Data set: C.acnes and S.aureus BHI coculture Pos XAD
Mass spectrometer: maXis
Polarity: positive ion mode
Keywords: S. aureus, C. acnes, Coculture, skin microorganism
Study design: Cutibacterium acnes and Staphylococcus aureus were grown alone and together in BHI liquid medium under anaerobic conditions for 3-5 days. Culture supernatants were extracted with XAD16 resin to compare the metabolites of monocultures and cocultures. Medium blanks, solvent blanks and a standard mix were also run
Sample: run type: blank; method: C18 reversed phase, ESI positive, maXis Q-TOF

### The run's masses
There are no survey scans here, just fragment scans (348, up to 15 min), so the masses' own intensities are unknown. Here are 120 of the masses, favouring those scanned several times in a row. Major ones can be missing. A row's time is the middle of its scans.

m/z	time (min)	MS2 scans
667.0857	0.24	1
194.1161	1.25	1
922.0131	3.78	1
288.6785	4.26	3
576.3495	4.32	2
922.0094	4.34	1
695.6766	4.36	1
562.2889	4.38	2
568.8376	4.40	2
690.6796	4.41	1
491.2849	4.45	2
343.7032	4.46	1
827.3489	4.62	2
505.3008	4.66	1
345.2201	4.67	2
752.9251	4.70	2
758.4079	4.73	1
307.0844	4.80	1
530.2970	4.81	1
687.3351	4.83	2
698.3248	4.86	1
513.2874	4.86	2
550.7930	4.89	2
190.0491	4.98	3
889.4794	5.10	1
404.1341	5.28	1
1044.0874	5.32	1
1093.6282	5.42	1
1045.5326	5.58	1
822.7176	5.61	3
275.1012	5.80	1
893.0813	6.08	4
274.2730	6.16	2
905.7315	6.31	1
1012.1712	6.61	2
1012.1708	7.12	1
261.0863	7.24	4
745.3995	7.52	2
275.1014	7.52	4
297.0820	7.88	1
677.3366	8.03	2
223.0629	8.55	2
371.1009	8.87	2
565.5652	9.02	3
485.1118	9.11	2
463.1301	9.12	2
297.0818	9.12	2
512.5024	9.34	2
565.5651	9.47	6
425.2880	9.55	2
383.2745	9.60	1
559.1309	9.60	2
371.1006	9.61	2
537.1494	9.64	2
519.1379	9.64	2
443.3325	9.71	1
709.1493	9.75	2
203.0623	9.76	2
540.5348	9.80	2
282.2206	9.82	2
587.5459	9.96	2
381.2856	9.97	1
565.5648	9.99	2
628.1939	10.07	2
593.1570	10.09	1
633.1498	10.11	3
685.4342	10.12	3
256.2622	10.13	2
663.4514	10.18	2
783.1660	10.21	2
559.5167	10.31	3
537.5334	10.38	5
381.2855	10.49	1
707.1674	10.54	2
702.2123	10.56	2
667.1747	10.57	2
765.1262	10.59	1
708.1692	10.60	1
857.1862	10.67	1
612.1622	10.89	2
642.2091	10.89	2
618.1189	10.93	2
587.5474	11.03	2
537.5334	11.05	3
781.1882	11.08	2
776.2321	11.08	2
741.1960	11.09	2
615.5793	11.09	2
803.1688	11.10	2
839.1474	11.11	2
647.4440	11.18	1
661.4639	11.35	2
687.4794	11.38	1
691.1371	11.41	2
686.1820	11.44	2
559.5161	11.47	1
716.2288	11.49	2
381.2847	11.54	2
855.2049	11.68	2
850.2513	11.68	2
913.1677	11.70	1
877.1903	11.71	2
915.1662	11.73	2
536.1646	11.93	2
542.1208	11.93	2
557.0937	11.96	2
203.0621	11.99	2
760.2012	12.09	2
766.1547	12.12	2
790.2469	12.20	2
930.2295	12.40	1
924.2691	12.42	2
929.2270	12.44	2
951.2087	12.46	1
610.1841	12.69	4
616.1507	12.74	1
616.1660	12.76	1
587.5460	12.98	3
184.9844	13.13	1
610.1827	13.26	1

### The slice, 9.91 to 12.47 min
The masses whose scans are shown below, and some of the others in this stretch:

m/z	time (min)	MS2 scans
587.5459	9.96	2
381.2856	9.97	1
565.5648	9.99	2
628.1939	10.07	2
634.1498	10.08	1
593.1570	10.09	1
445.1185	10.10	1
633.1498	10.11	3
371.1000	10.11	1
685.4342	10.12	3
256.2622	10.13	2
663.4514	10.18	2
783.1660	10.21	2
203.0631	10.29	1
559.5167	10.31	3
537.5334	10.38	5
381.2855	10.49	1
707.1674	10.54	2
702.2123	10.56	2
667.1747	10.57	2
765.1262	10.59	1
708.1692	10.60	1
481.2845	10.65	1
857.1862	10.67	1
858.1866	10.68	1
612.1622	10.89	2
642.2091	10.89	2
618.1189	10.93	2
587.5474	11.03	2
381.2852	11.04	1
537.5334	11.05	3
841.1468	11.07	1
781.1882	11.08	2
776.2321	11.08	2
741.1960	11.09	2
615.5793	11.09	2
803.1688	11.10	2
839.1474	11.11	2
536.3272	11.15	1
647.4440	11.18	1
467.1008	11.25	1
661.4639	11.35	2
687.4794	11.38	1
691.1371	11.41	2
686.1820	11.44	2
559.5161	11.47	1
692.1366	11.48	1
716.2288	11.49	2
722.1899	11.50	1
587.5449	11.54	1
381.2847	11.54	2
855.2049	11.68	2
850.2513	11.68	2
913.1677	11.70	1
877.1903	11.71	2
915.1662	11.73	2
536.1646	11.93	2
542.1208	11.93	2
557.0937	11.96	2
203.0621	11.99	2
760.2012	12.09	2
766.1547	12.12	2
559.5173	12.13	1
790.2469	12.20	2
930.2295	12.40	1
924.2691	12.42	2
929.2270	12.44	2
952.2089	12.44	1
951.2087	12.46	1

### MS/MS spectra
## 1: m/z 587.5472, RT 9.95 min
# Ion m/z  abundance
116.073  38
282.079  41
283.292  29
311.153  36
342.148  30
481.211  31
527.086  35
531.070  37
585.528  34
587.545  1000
The ion is C36H72N2NaO2+. Another ion of the same compound would help confirm this.

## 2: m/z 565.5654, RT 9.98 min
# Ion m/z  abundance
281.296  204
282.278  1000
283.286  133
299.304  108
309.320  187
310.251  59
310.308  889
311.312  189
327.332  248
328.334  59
[M+H]+ of C36H72N2O2; probably N-[2-(hexadecanoylamino)ethyl]octadecanamide, CCCCCCCCCCCCCCCCCC(=O)NCCNC(=O)CCCCCCCCCCCCCCC or a near isomer. Confidence 0.72.
Annotated peaks: 310.308: C20H40NO+; 299.304: C18H39N2O+; 282.278: C18H36NO+; 281.296: C18H37N2+

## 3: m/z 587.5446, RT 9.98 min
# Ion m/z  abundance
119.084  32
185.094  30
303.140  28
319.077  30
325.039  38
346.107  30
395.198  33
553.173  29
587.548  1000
Appears at about the same time as scan 2, and the two masses fit one molecule, C36H72N2O2, as [M+H]+ there and [M+Na]+ here. So this ion is probably C36H72N2NaO2+.

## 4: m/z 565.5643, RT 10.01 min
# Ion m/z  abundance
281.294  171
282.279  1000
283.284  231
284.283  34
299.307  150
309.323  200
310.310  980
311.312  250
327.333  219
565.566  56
[M+H]+ of C36H72N2O2; probably N-[2-(hexadecanoylamino)ethyl]octadecanamide, CCCCCCCCCCCCCCCCCC(=O)NCCNC(=O)CCCCCCCCCCCCCCC or a near isomer. Confidence 0.73. Class: Fatty Acyls. This scan alone may not settle the call.
Annotated peaks: 565.566: precursor; 310.310: C20H40NO+; 282.279: C18H36NO+; 281.294: C18H37N2+

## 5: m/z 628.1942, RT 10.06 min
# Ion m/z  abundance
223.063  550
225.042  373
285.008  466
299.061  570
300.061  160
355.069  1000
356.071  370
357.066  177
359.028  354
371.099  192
Reads as siloxane background ion. Confidence 0.95.

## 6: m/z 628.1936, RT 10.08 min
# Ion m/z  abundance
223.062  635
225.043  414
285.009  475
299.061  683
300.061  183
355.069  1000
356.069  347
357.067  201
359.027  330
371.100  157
Reads as siloxane background ion. Confidence 0.95.

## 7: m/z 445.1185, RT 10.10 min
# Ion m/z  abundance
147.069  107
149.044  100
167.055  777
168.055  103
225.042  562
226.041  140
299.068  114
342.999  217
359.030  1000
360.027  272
Reads as siloxane background ion. Confidence 0.95.

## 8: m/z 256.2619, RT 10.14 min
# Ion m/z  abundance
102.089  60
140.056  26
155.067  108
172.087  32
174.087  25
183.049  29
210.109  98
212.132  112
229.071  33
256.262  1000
The ion is C16H34NO+. This scan alone may not settle the call.

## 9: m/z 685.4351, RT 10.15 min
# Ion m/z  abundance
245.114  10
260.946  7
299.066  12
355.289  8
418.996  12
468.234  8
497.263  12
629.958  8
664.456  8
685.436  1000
Ion formula probably C42H63NaO4P+. Another ion of the same compound would help confirm this.

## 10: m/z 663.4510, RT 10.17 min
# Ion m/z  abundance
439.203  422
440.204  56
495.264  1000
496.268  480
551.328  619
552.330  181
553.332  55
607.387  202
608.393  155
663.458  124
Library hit: Tris(2,4-di-tert-butylphenyl)phosphate; C42H63O4P; [M+H]+; CC(C)(C)c1ccc(OP(=O)(Oc2ccc(C(C)(C)C)cc2C(C)(C)C)Oc2ccc(C(C)(C)C)cc2C(C)(C)C)c(C(C)(C)C)c1. (Organic acids and derivatives > Organic phosphoric acids and derivatives).
Annotated peaks: 663.458: precursor; 608.393: C38H57O4P+•; 607.387: C38H56O4P+ (loss of C4H8); 551.328: C34H48O4P+; 495.264: C30H40O4P+; 439.203: C26H32O4P+

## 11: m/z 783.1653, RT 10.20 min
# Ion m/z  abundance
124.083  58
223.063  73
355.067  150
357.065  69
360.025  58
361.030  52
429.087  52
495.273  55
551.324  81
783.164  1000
No annotation.

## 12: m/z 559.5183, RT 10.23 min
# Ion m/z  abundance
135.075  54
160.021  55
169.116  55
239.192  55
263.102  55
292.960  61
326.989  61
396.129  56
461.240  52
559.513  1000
Ion formula probably C34H68N2NaO2+. Another ion of the same compound would help confirm this.

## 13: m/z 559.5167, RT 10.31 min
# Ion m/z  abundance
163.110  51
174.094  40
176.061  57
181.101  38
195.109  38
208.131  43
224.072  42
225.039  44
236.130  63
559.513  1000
The ion is C34H68N2NaO2+. Another ion of the same compound would help confirm this.

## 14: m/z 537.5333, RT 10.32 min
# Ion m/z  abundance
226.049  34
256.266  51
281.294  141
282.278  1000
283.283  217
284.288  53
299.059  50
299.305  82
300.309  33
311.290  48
Tentatively N-[2-(hexadecanoylamino)ethyl]hexadecanamide, CCCCCCCCCCCCCCCC(=O)NCCNC(=O)CCCCCCCCCCCCCCC or a related isomer (C34H68N2O2, [M+H]+). This scan alone may not settle the call. Confidence 0.70.
Annotated peaks: 299.305: C18H39N2O+; 282.278: C18H36NO+; 281.294: C18H37N2+

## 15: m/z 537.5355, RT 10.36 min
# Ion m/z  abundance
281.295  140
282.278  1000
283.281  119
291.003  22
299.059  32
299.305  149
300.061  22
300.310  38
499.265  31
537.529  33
Tentatively N-[2-(hexadecanoylamino)ethyl]hexadecanamide, CCCCCCCCCCCCCCCC(=O)NCCNC(=O)CCCCCCCCCCCCCCC or a related isomer (C34H68N2O2, [M+H]+). This scan alone may not settle the call. Confidence 0.70.
Annotated peaks: 537.529: precursor; 299.305: C18H39N2O+; 282.278: C18H36NO+; 281.295: C18H37N2+

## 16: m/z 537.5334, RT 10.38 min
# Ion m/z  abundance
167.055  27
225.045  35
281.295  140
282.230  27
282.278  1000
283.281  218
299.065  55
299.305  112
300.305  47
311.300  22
Tentatively N-[2-(hexadecanoylamino)ethyl]hexadecanamide, CCCCCCCCCCCCCCCC(=O)NCCNC(=O)CCCCCCCCCCCCCCC or a related isomer (C34H68N2O2, [M+H]+). Confidence 0.66. Class: Fatty Acyls.
Annotated peaks: 299.305: C18H39N2O+; 282.278: C18H36NO+; 281.295: C18H37N2+

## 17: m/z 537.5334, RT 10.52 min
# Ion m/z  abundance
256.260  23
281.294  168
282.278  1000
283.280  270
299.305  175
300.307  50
Tentatively N-[2-(hexadecanoylamino)ethyl]hexadecanamide, CCCCCCCCCCCCCCCC(=O)NCCNC(=O)CCCCCCCCCCCCCCC or a related isomer (C34H68N2O2, [M+H]+). Confidence 0.68.
Annotated peaks: 299.305: C18H39N2O+; 282.278: C18H36NO+; 281.294: C18H37N2+

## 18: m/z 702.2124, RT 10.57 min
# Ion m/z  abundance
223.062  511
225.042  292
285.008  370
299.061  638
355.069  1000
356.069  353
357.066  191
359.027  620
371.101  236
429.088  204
Reads as siloxane background ion. Confidence 0.95.

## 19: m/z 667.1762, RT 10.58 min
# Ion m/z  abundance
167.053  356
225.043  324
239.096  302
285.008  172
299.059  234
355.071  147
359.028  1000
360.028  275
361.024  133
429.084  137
Reads as siloxane background ion. Confidence 0.95.

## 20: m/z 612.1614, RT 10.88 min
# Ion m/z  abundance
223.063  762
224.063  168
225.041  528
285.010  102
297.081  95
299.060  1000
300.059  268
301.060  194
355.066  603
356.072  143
Reads as siloxane background ion. Confidence 0.95.

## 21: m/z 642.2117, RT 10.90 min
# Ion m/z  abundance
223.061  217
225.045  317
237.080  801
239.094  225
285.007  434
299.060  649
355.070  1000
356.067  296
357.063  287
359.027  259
Reads as siloxane background ion. Confidence 0.95.

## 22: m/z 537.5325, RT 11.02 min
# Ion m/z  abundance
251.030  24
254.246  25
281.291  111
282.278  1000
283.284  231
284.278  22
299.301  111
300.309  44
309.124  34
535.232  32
Tentatively N-[2-(hexadecanoylamino)ethyl]hexadecanamide, CCCCCCCCCCCCCCCC(=O)NCCNC(=O)CCCCCCCCCCCCCCC or a related isomer (C34H68N2O2, [M+H]+). Confidence 0.66. Class: Fatty Acyls. This scan alone may not settle the call.
Annotated peaks: 282.278: C18H36NO+

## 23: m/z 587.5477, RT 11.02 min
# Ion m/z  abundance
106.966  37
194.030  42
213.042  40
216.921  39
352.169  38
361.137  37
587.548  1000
Ion formula probably C36H72N2NaO2+. Another ion of the same compound would help confirm this.

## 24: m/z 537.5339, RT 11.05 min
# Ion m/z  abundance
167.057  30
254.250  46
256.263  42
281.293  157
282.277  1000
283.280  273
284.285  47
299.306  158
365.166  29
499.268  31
Tentatively N-[2-(hexadecanoylamino)ethyl]hexadecanamide, CCCCCCCCCCCCCCCC(=O)NCCNC(=O)CCCCCCCCCCCCCCC or a related isomer (C34H68N2O2, [M+H]+). This scan alone may not settle the call. Confidence 0.70.
Annotated peaks: 299.306: C18H39N2O+; 282.277: C18H36NO+; 281.293: C18H37N2+; 256.263: C16H34NO+

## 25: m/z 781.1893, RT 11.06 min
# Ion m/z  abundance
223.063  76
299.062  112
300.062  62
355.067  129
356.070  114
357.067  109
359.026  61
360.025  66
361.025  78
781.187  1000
Reads as siloxane background ion. Confidence 0.95.

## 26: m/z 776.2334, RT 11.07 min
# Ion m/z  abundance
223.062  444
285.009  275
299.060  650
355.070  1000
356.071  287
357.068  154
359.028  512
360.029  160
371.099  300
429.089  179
Reads as siloxane background ion. Confidence 0.95.

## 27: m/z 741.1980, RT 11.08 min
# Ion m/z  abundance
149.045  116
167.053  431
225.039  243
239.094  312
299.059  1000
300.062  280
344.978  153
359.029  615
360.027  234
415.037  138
Reads as siloxane background ion. Confidence 0.95.

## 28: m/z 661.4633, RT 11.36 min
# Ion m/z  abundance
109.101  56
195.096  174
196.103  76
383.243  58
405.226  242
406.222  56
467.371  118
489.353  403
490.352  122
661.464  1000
Ion formula probably C37H66NaO8+.
Annotated peaks: 661.464: precursor; 405.226: C21H34NaO6+; 383.243: C21H35O6+; 109.101: C8H13+

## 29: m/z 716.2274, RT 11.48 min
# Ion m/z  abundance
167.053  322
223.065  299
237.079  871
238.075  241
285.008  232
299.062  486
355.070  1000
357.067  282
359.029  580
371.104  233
Reads as siloxane background ion. Confidence 0.95.

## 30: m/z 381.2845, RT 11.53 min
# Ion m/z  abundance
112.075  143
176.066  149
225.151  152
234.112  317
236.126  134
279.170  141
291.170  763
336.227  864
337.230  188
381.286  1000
Likely formula C20H36N4O3 ([M+H]+, ion C20H37N4O3+).

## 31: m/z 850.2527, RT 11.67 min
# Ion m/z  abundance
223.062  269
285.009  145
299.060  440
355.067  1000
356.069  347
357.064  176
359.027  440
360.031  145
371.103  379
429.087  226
Reads as siloxane background ion. Confidence 0.95.

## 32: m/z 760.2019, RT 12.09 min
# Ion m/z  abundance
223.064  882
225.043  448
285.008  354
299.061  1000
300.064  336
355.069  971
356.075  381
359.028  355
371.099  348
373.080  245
Reads as siloxane background ion. Confidence 0.95.

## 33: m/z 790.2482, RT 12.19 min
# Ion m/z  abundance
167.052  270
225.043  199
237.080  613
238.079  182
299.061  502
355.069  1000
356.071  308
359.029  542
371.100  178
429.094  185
Reads as siloxane background ion. Confidence 0.95.

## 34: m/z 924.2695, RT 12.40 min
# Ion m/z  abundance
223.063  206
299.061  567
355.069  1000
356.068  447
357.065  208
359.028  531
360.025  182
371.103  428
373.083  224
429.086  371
Reads as siloxane background ion. Confidence 0.95.

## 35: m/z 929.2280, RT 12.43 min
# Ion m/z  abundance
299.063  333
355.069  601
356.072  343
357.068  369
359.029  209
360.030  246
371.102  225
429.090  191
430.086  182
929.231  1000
Reads as siloxane background ion. Confidence 0.95.

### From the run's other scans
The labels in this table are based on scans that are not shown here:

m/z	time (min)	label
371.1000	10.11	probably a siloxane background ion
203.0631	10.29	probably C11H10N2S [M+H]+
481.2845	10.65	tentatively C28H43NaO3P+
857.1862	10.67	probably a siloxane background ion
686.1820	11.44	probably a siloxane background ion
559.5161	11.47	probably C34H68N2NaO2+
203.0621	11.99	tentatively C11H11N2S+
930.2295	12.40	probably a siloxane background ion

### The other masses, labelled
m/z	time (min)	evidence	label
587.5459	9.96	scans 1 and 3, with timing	probably [M+Na]+ of the molecule that gives 565.5648 (likely N-[2-(hexadecanoylamino)ethyl]octadecanamide or an isomer), usually a lab contaminant
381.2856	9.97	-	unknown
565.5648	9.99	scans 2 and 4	likely N-[2-(hexadecanoylamino)ethyl]octadecanamide or an isomer, C36H72N2O2 [M+H]+, usually a lab contaminant
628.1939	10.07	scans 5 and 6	probably a siloxane background ion
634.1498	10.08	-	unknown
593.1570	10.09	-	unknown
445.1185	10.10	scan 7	probably a siloxane background ion
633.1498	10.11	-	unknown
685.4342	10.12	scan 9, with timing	probably [M+Na]+ of the molecule that gives 663.4514 (putatively Tris(2,4-di-tert-butylphenyl)phosphate), usually a lab contaminant
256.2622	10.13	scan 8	probably C16H34NO+
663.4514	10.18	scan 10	putatively Tris(2,4-di-tert-butylphenyl)phosphate, C42H63O4P [M+H]+, usually a lab contaminant
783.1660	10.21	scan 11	unknown
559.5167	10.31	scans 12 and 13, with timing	probably [M+Na]+ of the molecule that gives 537.5334 (tentatively N-[2-(hexadecanoylamino)ethyl]hexadecanamide or an isomer), usually a lab contaminant
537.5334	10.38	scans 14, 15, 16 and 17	tentatively N-[2-(hexadecanoylamino)ethyl]hexadecanamide or an isomer, C34H68N2O2 [M+H]+, usually a lab contaminant
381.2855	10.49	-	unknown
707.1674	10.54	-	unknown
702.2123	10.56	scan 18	probably a siloxane background ion
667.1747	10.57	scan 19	probably a siloxane background ion
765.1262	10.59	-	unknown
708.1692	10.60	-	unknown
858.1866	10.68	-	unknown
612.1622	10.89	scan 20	probably a siloxane background ion
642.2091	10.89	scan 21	probably a siloxane background ion
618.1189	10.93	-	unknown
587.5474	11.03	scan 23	tentatively C36H72N2NaO2+
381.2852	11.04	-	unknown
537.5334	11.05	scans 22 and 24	tentatively N-[2-(hexadecanoylamino)ethyl]hexadecanamide or an isomer, C34H68N2O2 [M+H]+, usually a lab contaminant
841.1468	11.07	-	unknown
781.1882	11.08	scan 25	probably a siloxane background ion
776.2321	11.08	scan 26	probably a siloxane background ion
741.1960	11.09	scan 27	probably a siloxane background ion
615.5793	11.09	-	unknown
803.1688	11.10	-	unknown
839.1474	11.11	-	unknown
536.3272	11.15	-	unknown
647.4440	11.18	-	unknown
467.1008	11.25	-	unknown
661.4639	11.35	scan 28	tentatively C37H66NaO8+
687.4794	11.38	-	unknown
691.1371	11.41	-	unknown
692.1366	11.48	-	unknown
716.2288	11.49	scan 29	probably a siloxane background ion
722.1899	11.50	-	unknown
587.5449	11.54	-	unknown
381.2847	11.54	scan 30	probably C20H36N4O3 [M+H]+
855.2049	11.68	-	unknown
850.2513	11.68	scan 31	probably a siloxane background ion
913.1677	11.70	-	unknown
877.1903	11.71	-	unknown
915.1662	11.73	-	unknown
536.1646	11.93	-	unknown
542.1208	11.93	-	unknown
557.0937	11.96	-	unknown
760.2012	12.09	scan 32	probably a siloxane background ion
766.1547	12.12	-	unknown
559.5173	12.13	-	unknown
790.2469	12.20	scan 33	probably a siloxane background ion
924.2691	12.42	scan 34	probably a siloxane background ion
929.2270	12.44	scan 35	probably a siloxane background ion
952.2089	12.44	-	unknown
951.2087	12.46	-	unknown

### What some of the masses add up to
- At 9.99 min, 2 masses probably come from one molecule, likely N-[2-(hexadecanoylamino)ethyl]octadecanamide or an isomer (C36H72N2O2), usually a lab contaminant: 565.5648 [M+H]+ and 587.5459 [M+Na]+.
- At 10.18 min, 2 masses probably come from one molecule, putatively Tris(2,4-di-tert-butylphenyl)phosphate (C42H63O4P), usually a lab contaminant: 663.4514 [M+H]+ and 685.4342 [M+Na]+.
- At 10.38 min, 2 masses probably come from one molecule, tentatively N-[2-(hexadecanoylamino)ethyl]hexadecanamide or an isomer (C34H68N2O2), usually a lab contaminant: 537.5334 [M+H]+ and 559.5167 [M+Na]+.